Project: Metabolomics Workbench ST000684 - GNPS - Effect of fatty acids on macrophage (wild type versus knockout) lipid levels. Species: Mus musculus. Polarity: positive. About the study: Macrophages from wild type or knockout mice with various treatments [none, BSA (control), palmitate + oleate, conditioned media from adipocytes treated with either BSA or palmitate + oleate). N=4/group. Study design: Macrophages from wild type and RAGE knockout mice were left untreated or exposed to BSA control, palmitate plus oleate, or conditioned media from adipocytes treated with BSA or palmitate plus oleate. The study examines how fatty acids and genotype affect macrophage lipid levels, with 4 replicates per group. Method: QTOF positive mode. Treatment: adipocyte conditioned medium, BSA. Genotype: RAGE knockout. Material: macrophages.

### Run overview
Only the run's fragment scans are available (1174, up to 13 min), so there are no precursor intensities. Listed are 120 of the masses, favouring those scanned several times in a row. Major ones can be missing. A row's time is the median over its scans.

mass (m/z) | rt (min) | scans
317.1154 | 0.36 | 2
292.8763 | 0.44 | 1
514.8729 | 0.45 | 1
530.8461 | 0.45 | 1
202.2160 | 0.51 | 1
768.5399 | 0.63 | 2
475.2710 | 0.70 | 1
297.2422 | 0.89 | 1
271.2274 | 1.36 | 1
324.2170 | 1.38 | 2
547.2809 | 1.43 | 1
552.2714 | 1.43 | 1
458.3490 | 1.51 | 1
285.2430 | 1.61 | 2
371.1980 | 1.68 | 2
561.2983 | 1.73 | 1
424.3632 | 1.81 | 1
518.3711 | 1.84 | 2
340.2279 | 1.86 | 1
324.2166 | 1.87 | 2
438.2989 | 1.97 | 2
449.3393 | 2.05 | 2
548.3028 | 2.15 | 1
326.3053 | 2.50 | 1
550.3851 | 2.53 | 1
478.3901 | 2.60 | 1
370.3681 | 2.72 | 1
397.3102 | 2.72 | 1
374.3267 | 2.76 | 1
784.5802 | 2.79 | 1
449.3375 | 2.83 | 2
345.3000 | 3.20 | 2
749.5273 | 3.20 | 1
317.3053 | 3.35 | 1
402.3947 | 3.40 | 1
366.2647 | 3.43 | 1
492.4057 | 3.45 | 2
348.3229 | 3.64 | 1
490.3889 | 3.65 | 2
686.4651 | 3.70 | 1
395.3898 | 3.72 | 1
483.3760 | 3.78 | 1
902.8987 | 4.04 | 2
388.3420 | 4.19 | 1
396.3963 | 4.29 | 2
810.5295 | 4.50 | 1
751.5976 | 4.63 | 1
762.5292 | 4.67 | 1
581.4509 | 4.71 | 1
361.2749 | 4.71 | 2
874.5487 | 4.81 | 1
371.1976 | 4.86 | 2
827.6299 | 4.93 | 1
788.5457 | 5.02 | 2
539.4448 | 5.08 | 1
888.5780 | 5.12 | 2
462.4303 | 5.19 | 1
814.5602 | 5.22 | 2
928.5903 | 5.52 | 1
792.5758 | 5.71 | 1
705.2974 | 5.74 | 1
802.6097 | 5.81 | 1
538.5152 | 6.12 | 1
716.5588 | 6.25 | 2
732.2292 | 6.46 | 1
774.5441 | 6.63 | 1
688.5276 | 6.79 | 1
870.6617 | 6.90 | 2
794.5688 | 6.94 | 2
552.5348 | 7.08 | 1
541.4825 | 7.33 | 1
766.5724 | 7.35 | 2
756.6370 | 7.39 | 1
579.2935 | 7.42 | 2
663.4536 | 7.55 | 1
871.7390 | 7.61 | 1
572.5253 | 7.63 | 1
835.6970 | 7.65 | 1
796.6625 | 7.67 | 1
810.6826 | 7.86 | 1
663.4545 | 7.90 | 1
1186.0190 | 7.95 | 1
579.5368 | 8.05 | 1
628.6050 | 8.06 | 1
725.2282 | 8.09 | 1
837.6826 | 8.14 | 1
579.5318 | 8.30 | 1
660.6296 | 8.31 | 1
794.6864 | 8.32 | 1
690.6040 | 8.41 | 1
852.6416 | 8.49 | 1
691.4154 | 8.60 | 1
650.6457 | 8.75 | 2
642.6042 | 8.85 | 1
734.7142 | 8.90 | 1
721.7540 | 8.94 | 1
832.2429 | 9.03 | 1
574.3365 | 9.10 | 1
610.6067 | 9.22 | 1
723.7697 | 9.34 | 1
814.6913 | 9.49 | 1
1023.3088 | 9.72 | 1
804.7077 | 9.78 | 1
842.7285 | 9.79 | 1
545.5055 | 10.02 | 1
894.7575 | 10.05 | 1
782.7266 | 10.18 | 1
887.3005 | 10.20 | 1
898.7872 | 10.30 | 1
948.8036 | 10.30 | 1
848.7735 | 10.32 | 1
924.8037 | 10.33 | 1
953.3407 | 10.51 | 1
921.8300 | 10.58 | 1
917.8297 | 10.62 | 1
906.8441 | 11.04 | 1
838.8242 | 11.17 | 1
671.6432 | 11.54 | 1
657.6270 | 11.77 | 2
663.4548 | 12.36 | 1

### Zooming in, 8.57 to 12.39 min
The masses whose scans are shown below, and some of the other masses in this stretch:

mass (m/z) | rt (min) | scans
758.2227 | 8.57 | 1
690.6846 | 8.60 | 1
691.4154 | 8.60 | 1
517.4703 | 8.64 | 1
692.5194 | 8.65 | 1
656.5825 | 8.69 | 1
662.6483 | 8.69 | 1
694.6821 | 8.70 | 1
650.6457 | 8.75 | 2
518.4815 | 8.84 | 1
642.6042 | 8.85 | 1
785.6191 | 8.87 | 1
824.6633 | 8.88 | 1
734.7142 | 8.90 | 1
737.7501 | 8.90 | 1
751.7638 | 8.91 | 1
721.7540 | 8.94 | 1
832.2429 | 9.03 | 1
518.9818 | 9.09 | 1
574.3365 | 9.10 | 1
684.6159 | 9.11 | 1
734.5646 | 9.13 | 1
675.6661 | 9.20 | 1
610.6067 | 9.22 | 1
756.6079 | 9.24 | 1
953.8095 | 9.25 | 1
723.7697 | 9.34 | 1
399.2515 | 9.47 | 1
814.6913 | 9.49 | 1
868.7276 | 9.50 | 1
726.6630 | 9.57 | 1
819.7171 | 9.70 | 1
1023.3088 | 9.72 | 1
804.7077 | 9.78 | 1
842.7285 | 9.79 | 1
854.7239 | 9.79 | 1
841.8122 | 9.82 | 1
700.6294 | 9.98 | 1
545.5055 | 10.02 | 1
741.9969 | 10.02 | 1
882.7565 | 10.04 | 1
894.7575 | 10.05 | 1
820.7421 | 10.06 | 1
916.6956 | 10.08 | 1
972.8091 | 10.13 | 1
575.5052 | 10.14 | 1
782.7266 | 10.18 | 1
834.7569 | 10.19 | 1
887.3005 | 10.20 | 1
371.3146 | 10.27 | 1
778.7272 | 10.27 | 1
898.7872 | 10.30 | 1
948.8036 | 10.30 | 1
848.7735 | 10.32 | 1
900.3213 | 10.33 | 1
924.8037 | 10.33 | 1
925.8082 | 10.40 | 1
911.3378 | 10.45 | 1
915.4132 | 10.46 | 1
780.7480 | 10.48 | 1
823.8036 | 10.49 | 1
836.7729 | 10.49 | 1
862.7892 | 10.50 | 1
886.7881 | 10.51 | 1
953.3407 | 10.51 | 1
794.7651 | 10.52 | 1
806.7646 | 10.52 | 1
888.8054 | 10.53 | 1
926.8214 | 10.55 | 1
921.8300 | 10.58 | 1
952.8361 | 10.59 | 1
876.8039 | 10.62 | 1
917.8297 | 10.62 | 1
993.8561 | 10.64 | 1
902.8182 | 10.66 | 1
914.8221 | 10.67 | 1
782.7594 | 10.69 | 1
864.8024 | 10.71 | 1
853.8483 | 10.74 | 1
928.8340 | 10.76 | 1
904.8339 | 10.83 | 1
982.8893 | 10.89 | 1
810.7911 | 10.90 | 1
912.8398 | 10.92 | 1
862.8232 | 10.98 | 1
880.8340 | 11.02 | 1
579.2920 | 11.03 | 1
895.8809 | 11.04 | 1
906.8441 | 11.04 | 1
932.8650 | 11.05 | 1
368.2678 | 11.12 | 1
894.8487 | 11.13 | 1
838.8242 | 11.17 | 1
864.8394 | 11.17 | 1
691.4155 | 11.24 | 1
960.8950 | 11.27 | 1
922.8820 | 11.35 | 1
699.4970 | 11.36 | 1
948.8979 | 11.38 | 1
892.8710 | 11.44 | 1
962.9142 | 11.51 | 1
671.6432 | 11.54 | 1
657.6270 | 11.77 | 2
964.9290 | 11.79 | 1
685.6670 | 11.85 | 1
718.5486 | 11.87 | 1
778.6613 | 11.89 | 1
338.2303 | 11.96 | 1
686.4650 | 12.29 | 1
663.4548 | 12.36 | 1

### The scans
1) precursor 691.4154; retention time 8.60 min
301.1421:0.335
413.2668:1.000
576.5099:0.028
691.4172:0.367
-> Best ion formula, uncertain: C40H60NaO8+. This scan alone may not settle the call.
Chance of each structure for C40H60O8 [M+Na]+: CCC(C)C(=O)c1c(O)c(CC=C(C)C)c(O)c(C(CCCCC(C)C)c2c(O)c(CC=C(C)C)c(O)c(C(O)C(C)CC)c2O)c1O (in silico) 0.10 | none of these 0.90

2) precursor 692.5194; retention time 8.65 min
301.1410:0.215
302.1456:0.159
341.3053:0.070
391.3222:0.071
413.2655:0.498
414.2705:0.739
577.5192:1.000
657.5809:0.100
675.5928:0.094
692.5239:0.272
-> Best ion formula, uncertain: C37H75NO8P+.
Assigned peaks: 301.1410: C11H26O7P+ | 341.3053: C21H41O3+ | 413.2655: C19H42O7P+ | 692.5239: C37H75NO8P+ (precursor)

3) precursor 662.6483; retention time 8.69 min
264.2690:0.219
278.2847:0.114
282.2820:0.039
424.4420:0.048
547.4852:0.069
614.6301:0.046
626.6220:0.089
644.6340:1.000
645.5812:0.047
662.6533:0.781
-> Candidate ion formulas, none certain: C43H84NO3+ 0.89. If right, neutral C43H83NO3, [M+H]+. Under C43H84NO3+: fragments: 644.6340 C43H82NO2+, 626.6220 C43H80NO+, 278.2847 C19H36N+, 264.2690 C18H34N+.

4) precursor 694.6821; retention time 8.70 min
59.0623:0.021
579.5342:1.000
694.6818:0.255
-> Likely inorganic or metal-containing ion.

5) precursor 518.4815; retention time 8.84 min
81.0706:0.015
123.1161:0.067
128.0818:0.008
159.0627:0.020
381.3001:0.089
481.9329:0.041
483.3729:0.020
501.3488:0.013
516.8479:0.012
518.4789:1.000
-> Small ions: 123.1161 C9H15+, 81.0706 C6H9+.

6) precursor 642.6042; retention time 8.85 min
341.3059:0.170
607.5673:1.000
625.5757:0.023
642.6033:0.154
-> Best ion formula, uncertain: C39H80NO5+.
Assigned peaks: 341.3059: C21H41O3+ | 607.5673: C39H75O4+ | 642.6033: C39H80NO5+ (precursor)

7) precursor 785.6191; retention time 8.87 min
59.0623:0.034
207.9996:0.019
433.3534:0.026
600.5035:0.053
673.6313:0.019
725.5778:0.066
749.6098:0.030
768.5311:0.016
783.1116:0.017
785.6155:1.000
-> Best ion formula, uncertain: C44H86N2O7P+.

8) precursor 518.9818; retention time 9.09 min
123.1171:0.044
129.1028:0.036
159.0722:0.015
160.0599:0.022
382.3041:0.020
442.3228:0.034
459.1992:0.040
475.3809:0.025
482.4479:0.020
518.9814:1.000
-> Small ions: 129.1028 C6H13N2O+, 123.1171 C9H15+.

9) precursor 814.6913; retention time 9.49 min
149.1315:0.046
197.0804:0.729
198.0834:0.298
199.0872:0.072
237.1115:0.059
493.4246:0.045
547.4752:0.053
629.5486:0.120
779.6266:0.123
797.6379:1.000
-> Ion formula C51H92NO6+; adduct and structure open. This scan alone may not settle the call.

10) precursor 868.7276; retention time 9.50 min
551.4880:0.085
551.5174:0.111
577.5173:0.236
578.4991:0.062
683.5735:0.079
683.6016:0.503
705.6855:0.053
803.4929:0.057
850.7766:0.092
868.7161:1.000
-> Best ion formula, uncertain: C55H96NO6+. The selected precursor is its M+2 isotope peak.

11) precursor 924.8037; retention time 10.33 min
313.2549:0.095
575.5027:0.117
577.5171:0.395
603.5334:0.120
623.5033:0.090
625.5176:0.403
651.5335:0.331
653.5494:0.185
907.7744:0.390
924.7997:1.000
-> Level 3: TG 56:6 | C59H102O6 | [M+NH4]+.
Assigned peaks: 575.5027: C37H67O4+ | 577.5171: C37H69O4+ | 603.5334: C39H71O4+ | 623.5033: C41H67O4+ | 625.5176: C41H69O4+ | 651.5335: C43H71O4+ | 653.5494: C43H73O4+ | 907.7744: C59H103O6+ | 924.7997: C59H106NO6+ (precursor)

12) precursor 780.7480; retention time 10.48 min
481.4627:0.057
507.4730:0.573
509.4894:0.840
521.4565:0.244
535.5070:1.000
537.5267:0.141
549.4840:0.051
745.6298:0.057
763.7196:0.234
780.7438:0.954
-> Ion formula C49H98NO5+; adduct and structure open. This scan alone may not settle the call.

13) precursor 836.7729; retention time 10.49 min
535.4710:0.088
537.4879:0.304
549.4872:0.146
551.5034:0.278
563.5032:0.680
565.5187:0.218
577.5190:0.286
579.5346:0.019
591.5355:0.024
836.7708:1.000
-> Lipid: TG 49:1 (C52H98O6, [M+NH4]+).
Assigned peaks: 535.4710: C34H63O4+ | 537.4879: C34H65O4+ | 549.4872: C35H65O4+ | 551.5034: C35H67O4+ | 563.5032: C36H67O4+ | 565.5187: C36H69O4+ | 577.5190: C37H69O4+ | 836.7708: C52H102NO6+ (precursor)

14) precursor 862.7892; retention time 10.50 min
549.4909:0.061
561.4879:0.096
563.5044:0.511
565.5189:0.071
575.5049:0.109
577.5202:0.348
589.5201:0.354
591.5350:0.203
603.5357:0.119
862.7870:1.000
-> [M+NH4]+ of TG 51:2, C54H100O6 (rule-based lipid annotation).
Assigned peaks: 561.4879: C36H65O4+ | 563.5044: C36H67O4+ | 565.5189: C36H69O4+ | 575.5049: C37H67O4+ | 577.5202: C37H69O4+ | 589.5201: C38H69O4+ | 591.5350: C38H71O4+ | 603.5357: C39H71O4+ | 862.7870: C54H104NO6+ (precursor)

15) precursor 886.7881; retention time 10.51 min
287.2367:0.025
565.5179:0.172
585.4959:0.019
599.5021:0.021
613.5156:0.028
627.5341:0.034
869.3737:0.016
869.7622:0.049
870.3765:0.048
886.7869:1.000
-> [M+NH4]+ of TG 53:4, C56H100O6 (rule-based lipid annotation).
Assigned peaks: 287.2367: C20H31O+ | 565.5179: C36H69O4+ | 599.5021: C39H67O4+ | 613.5156: C40H69O4+ | 627.5341: C41H71O4+ | 869.7622: C56H101O6+ | 886.7869: C56H104NO6+ (precursor)

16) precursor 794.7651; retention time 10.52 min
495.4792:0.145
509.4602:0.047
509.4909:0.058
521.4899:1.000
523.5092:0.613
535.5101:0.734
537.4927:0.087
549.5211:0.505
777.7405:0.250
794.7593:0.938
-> C50H100NO5+; most likely C50H96O5 as [M+NH4]+. No structure assigned.
Assigned peaks: 495.4792: C32H63O3+ | 509.4909: C33H65O3+ | 521.4899: C34H65O3+ | 523.5092: C34H67O3+ | 535.5101: C35H67O3+ | 549.5211: C36H69O3+ | 794.7593: C50H100NO5+ (precursor)

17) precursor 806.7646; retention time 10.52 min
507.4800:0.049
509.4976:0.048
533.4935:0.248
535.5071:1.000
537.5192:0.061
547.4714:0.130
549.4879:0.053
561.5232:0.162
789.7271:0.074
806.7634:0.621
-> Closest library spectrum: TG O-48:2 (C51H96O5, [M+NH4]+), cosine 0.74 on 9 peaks; too weak to name it.

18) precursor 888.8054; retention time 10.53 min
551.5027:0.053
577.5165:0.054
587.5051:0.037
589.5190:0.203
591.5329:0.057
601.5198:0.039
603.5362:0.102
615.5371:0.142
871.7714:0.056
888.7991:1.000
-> Lipid: TG 53:3 (C56H102O6, [M+NH4]+).
Assigned peaks: 551.5027: C35H67O4+ | 577.5165: C37H69O4+ | 587.5051: C38H67O4+ | 589.5190: C38H69O4+ | 591.5329: C38H71O4+ | 601.5198: C39H69O4+ | 603.5362: C39H71O4+ | 615.5371: C40H71O4+ | 871.7714: C56H103O6+ | 888.7991: C56H106NO6+ (precursor)

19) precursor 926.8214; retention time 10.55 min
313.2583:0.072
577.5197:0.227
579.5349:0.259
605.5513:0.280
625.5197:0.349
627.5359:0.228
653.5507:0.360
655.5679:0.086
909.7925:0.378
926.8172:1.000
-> Level 3: TG 56:5 | C59H104O6 | [M+NH4]+.
Assigned peaks: 577.5197: C37H69O4+ | 579.5349: C37H71O4+ | 605.5513: C39H73O4+ | 625.5197: C41H69O4+ | 627.5359: C41H71O4+ | 653.5507: C43H73O4+ | 655.5679: C43H75O4+ | 909.7925: C59H105O6+ | 926.8172: C59H108NO6+ (precursor)

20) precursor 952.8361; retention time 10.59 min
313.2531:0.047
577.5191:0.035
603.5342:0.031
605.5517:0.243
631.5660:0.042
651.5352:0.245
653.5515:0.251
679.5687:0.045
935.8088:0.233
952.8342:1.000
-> Level 3: TG 58:6 | C61H106O6 | [M+NH4]+. Only the total of carbons and double bonds is known.
Assigned peaks: 313.2531: C22H33O+ | 577.5191: C37H69O4+ | 603.5342: C39H71O4+ | 605.5517: C39H73O4+ | 631.5660: C41H75O4+ | 651.5352: C43H71O4+ | 653.5515: C43H73O4+ | 679.5687: C45H75O4+ | 935.8088: C61H107O6+ | 952.8342: C61H110NO6+ (precursor)

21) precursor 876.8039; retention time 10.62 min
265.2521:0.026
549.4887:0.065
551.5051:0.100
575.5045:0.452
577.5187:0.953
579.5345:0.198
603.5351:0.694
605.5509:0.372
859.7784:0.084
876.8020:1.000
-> Lipid: TG 52:2 (C55H102O6, [M+NH4]+). Only the total of carbons and double bonds is known.
Assigned peaks: 549.4887: C35H65O4+ | 551.5051: C35H67O4+ | 575.5045: C37H67O4+ | 577.5187: C37H69O4+ | 579.5345: C37H71O4+ | 603.5351: C39H71O4+ | 605.5509: C39H73O4+ | 859.7784: C55H103O6+ | 876.8020: C55H106NO6+ (precursor)

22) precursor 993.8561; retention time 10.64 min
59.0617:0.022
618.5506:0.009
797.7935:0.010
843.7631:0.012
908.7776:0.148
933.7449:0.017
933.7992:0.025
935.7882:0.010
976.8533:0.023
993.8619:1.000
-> Best ion formula, uncertain: C63H113N2O6+. This ion alone may not settle the call.
Assigned peaks: 908.7776: C59H104O6+• | 933.7992: C60H105N2O5+ | 976.8533: C63H112N2O5+• | 993.8619: C63H113N2O6+ (precursor)

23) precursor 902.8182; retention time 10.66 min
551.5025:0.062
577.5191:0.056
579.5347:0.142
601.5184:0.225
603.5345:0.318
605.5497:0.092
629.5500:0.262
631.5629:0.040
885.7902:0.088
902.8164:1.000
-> triacylglycerol; TG 54:3; C57H104O6; [M+NH4]+. Sum composition; the individual chains are not resolved.
Assigned peaks: 551.5025: C35H67O4+ | 577.5191: C37H69O4+ | 579.5347: C37H71O4+ | 601.5184: C39H69O4+ | 603.5345: C39H71O4+ | 605.5497: C39H73O4+ | 629.5500: C41H73O4+ | 631.5629: C41H75O4+ | 885.7902: C57H105O6+ | 902.8164: C57H108NO6+ (precursor)

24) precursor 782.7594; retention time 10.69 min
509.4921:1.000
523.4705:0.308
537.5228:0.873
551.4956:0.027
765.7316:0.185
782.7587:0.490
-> C49H100NO5+; most likely C49H96O5 as [M+NH4]+. No structure assigned.
Assigned peaks: 509.4921: C33H65O3+ | 537.5228: C35H69O3+ | 765.7316: C49H97O5+ | 782.7587: C49H100NO5+ (precursor)

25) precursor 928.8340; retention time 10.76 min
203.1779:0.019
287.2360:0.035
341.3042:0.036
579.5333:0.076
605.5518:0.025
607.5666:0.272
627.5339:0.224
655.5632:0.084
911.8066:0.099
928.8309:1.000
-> triacylglycerol; TG 56:4; C59H106O6; [M+NH4]+. Sum composition; the individual chains are not resolved.
Assigned peaks: 287.2360: C20H31O+ | 341.3042: C21H41O3+ | 579.5333: C37H71O4+ | 605.5518: C39H73O4+ | 607.5666: C39H75O4+ | 627.5339: C41H71O4+ | 655.5632: C43H75O4+ | 911.8066: C59H107O6+ | 928.8309: C59H110NO6+ (precursor)

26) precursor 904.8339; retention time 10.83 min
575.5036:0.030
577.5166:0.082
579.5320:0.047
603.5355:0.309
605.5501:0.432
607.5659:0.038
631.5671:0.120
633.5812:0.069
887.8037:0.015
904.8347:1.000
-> Level 3: TG 54:2 | C57H106O6 | [M+NH4]+. Sum composition; the individual chains are not resolved.
Assigned peaks: 575.5036: C37H67O4+ | 577.5166: C37H69O4+ | 579.5320: C37H71O4+ | 603.5355: C39H71O4+ | 605.5501: C39H73O4+ | 607.5659: C39H75O4+ | 631.5671: C41H75O4+ | 633.5812: C41H77O4+ | 904.8347: C57H110NO6+ (precursor)

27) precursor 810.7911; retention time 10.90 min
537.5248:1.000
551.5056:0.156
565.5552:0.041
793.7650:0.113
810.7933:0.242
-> Best ion formula, uncertain: C51H104NO5+.
Assigned peaks: 537.5248: C35H69O3+ | 565.5552: C37H73O3+ | 793.7650: C51H101O5+ | 810.7933: C51H104NO5+ (precursor)

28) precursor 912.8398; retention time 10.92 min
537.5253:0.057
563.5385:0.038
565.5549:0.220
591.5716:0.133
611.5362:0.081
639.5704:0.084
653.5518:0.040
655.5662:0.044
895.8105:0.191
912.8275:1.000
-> C59H110NO5+; most likely C59H106O5 as [M+NH4]+. No structure assigned.
Assigned peaks: 537.5253: C35H69O3+ | 563.5385: C37H71O3+ | 565.5549: C37H73O3+ | 591.5716: C39H75O3+ | 639.5704: C43H75O3+ | 655.5662: C43H75O4+ | 895.8105: C59H107O5+ | 912.8275: C59H110NO5+ (precursor)

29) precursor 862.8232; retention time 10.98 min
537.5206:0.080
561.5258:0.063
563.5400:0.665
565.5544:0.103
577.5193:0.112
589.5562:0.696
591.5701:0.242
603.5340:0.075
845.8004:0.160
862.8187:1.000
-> Level 3: C55H104O5 | [M+NH4]+ | TG O-52:2 or isomer.
Assigned peaks: 561.5258: C37H69O3+ | 565.5544: C37H73O3+ | 589.5562: C39H73O3+ | 862.8187: C55H108NO5+ (precursor)

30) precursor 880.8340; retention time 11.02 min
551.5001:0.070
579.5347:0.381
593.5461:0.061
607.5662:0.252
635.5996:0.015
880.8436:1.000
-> triacylglycerol; TG 52:0; C55H106O6; [M+NH4]+.
Assigned peaks: 579.5347: C37H71O4+ | 607.5662: C39H75O4+

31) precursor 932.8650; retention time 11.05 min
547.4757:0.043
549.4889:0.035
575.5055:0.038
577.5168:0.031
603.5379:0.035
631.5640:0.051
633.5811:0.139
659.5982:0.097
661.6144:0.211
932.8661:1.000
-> [M+NH4]+ of TG 56:2, C59H110O6 (rule-based lipid annotation).
Assigned peaks: 549.4889: C35H65O4+ | 575.5055: C37H67O4+ | 577.5168: C37H69O4+ | 631.5640: C41H75O4+ | 633.5811: C41H77O4+ | 659.5982: C43H79O4+ | 661.6144: C43H81O4+ | 932.8661: C59H114NO6+ (precursor)

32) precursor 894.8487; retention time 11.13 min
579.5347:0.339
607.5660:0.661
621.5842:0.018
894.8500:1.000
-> Level 3: TG 53:0 | C56H108O6 | [M+NH4]+.
Assigned peaks: 579.5347: C37H71O4+ | 607.5660: C39H75O4+ | 894.8500: C56H112NO6+ (precursor)

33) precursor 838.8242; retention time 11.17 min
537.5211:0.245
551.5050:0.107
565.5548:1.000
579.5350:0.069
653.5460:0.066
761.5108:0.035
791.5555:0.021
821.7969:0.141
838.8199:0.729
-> Best ion formula, uncertain: C53H108NO5+.
Assigned peaks: 537.5211: C35H69O3+ | 565.5548: C37H73O3+ | 821.7969: C53H105O5+ | 838.8199: C53H108NO5+ (precursor)

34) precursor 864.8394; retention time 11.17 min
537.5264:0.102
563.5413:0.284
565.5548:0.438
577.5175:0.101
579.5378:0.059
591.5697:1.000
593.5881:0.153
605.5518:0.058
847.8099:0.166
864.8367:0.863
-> Best ion formula, uncertain: C55H110NO5+.
Assigned peaks: 537.5264: C35H69O3+ | 563.5413: C37H71O3+ | 565.5548: C37H73O3+ | 591.5697: C39H75O3+ | 593.5881: C39H77O3+ | 847.8099: C55H107O5+ | 864.8367: C55H110NO5+ (precursor)

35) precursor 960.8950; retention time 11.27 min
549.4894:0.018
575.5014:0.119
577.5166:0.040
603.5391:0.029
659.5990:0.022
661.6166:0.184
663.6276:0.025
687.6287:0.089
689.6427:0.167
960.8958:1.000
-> triacylglycerol; TG 58:2; C61H114O6; [M+NH4]+.
Assigned peaks: 549.4894: C35H65O4+ | 575.5014: C37H67O4+ | 577.5166: C37H69O4+ | 659.5990: C43H79O4+ | 663.6276: C43H83O4+ | 687.6287: C45H83O4+ | 689.6427: C45H85O4+ | 960.8958: C61H118NO6+ (precursor)

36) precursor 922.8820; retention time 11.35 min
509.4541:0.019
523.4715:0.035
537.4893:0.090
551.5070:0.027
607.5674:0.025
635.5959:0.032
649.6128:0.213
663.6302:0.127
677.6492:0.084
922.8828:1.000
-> Level 3: TG 55:0 | C58H112O6 | [M+NH4]+.
Assigned peaks: 509.4541: C32H61O4+ | 523.4715: C33H63O4+ | 537.4893: C34H65O4+ | 607.5674: C39H75O4+ | 635.5959: C41H79O4+ | 649.6128: C42H81O4+ | 663.6302: C43H83O4+ | 922.8828: C58H116NO6+ (precursor)

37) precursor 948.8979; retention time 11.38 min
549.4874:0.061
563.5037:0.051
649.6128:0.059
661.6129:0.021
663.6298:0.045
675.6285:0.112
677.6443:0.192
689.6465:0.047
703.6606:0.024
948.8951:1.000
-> Level 3: TG 57:1 | C60H114O6 | [M+NH4]+.
Assigned peaks: 549.4874: C35H65O4+ | 563.5037: C36H67O4+ | 649.6128: C42H81O4+ | 661.6129: C43H81O4+ | 663.6298: C43H83O4+ | 675.6285: C44H83O4+ | 677.6443: C44H85O4+ | 689.6465: C45H85O4+ | 703.6606: C46H87O4+ | 948.8951: C60H118NO6+ (precursor)

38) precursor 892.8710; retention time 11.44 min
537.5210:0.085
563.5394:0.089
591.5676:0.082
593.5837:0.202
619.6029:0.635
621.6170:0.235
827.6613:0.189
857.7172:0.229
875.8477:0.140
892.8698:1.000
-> Best ion formula, uncertain: C57H114NO5+.
Assigned peaks: 563.5394: C37H71O3+ | 593.5837: C39H77O3+ | 619.6029: C41H79O3+ | 621.6170: C41H81O3+ | 892.8698: C57H114NO5+ (precursor)

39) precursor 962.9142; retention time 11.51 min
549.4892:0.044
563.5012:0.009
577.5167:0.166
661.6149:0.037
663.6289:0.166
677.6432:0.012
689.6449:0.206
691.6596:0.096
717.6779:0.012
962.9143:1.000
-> [M+NH4]+ of TG 58:1, C61H116O6 (rule-based lipid annotation).
Assigned peaks: 549.4892: C35H65O4+ | 563.5012: C36H67O4+ | 577.5167: C37H69O4+ | 661.6149: C43H81O4+ | 663.6289: C43H83O4+ | 677.6432: C44H85O4+ | 689.6449: C45H85O4+ | 691.6596: C45H87O4+ | 717.6779: C47H89O4+ | 962.9143: C61H120NO6+ (precursor)

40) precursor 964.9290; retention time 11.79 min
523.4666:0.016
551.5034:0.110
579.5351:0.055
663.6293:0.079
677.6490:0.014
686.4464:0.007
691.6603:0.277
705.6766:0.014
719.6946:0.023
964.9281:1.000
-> Lipid: TG 58:0 (C61H118O6, [M+NH4]+).
Assigned peaks: 551.5034: C35H67O4+ | 579.5351: C37H71O4+ | 663.6293: C43H83O4+ | 691.6603: C45H87O4+ | 705.6766: C46H89O4+ | 719.6946: C47H91O4+ | 964.9281: C61H122NO6+ (precursor)

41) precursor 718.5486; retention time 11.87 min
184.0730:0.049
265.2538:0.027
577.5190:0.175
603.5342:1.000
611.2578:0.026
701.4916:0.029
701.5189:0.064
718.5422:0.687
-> Unassigned.

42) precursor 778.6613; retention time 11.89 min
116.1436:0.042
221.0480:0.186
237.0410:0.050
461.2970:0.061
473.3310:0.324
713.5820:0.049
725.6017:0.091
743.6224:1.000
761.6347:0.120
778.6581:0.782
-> Neutral losses: NH3 to 761.6347, H2O + NH3 to 743.6224.

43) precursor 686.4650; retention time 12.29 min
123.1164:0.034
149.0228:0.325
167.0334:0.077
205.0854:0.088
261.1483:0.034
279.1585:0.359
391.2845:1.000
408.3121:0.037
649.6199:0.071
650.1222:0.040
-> Candidate ion formulas, none certain: C40H64NO8+ 0.67. If right, neutral C40H63NO8, [M+H]+. Under C40H64NO8+: fragment formulas: 391.2845 C24H39O4+, 279.1585 C16H23O4+, 205.0854 C12H13O3+, 167.0334 C8H7O4+, 149.0228 C8H5O3+.

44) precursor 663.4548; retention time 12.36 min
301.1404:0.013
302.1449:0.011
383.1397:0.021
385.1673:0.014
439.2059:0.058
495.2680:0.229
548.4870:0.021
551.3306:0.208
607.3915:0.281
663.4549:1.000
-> [M+H]+, C42H63O4P, CC(C)(C)c1ccc(OP(=O)(Oc2ccc(C(C)(C)C)cc2C(C)(C)C)Oc2ccc(C(C)(C)C)cc2C(C)(C)C)c(C(C)(C)C)c1, Tris(2,4-di-tert-butylphenyl)phosphate [level 2].
Assigned peaks: 383.1397: C22H24O4P+ | 495.2680: C30H40O4P+ | 551.3306: C34H48O4P+ | 607.3915: C38H56O4P+ | 663.4549: C42H64O4P+ (precursor)

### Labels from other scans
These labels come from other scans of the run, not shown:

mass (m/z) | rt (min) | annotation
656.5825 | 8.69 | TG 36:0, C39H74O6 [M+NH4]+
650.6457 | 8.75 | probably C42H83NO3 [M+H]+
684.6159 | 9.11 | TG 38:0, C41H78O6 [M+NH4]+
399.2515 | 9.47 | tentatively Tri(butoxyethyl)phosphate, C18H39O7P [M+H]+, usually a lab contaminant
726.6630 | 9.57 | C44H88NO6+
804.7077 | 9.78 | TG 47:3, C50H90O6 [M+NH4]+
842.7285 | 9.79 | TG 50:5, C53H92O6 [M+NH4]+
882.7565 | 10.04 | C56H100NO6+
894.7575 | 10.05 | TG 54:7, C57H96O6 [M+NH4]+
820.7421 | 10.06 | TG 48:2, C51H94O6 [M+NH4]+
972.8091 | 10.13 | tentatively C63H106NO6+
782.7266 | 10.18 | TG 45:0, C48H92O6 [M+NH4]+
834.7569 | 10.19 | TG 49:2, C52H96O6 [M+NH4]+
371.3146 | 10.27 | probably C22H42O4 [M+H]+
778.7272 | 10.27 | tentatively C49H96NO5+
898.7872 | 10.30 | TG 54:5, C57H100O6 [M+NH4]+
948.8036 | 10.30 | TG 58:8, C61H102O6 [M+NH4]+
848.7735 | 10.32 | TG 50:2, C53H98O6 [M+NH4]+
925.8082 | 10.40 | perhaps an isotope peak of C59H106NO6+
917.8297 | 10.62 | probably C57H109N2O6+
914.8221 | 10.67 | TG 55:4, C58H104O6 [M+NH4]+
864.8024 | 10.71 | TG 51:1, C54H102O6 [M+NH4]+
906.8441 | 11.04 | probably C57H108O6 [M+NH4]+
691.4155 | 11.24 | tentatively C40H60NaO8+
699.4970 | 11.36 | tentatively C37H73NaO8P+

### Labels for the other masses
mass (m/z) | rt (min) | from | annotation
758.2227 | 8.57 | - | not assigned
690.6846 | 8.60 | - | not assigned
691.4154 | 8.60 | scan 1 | tentatively C40H60NaO8+
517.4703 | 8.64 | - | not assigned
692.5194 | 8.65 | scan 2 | tentatively C37H75NO8P+
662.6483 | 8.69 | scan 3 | not assigned
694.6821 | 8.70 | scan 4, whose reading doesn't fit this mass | not assigned
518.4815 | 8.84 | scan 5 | not assigned
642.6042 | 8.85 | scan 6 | tentatively C39H80NO5+
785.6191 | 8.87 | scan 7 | tentatively C44H86N2O7P+
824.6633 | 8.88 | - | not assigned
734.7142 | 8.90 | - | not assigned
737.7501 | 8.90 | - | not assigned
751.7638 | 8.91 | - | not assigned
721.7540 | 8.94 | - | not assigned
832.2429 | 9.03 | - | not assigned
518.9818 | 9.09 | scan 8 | not assigned
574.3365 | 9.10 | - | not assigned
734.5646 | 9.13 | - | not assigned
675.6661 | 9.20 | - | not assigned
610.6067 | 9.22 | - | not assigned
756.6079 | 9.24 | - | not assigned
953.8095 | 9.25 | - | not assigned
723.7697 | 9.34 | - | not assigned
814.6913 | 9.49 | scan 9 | probably C51H92NO6+
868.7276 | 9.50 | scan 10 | perhaps an isotope peak of C55H96NO6+
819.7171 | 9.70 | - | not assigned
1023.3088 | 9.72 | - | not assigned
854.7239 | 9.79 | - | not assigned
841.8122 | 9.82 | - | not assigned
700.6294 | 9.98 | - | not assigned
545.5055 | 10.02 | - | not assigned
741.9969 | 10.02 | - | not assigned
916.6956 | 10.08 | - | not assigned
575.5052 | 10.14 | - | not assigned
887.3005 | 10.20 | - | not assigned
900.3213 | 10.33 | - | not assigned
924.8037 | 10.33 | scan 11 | TG 56:6, C59H102O6 [M+NH4]+
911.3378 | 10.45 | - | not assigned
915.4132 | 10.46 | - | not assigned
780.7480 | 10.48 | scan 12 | probably C49H98NO5+
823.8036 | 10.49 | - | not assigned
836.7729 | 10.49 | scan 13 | TG 49:1, C52H98O6 [M+NH4]+
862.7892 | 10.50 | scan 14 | TG 51:2, C54H100O6 [M+NH4]+
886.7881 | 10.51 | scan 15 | TG 53:4, C56H100O6 [M+NH4]+
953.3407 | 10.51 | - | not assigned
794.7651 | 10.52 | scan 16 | probably C50H96O5 [M+NH4]+
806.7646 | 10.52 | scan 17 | not assigned
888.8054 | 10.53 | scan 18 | TG 53:3, C56H102O6 [M+NH4]+
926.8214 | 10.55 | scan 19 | TG 56:5, C59H104O6 [M+NH4]+
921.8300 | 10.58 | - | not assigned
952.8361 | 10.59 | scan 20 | TG 58:6, C61H106O6 [M+NH4]+
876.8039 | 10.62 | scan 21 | TG 52:2, C55H102O6 [M+NH4]+
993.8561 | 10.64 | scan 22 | tentatively C63H113N2O6+
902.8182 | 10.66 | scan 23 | TG 54:3, C57H104O6 [M+NH4]+
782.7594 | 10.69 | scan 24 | probably C49H96O5 [M+NH4]+
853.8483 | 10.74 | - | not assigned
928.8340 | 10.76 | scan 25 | TG 56:4, C59H106O6 [M+NH4]+
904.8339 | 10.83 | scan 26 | TG 54:2, C57H106O6 [M+NH4]+
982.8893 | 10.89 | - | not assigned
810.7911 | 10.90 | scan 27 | tentatively C51H104NO5+
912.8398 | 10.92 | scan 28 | probably C59H106O5 [M+NH4]+
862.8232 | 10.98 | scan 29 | tentatively TG O-52:2 or an isomer, C55H104O5 [M+NH4]+
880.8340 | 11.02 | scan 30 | TG 52:0, C55H106O6 [M+NH4]+
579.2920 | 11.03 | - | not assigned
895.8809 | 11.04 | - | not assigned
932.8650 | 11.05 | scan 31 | TG 56:2, C59H110O6 [M+NH4]+
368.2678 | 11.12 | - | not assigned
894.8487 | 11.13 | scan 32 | TG 53:0, C56H108O6 [M+NH4]+
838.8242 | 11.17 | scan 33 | tentatively C53H108NO5+
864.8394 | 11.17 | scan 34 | tentatively C55H110NO5+
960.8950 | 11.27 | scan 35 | TG 58:2, C61H114O6 [M+NH4]+
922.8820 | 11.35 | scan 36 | TG 55:0, C58H112O6 [M+NH4]+
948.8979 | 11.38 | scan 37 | TG 57:1, C60H114O6 [M+NH4]+
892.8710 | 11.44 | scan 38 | tentatively C57H114NO5+
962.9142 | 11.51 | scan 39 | TG 58:1, C61H116O6 [M+NH4]+
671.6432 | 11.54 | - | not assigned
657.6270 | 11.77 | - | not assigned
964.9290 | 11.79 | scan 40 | TG 58:0, C61H118O6 [M+NH4]+
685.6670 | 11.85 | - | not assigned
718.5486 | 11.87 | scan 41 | not assigned
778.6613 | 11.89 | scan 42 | not assigned
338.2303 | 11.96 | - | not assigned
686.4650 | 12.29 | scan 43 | not assigned
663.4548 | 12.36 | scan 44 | putatively Tris(2,4-di-tert-butylphenyl)phosphate, C42H63O4P [M+H]+, usually a lab contaminant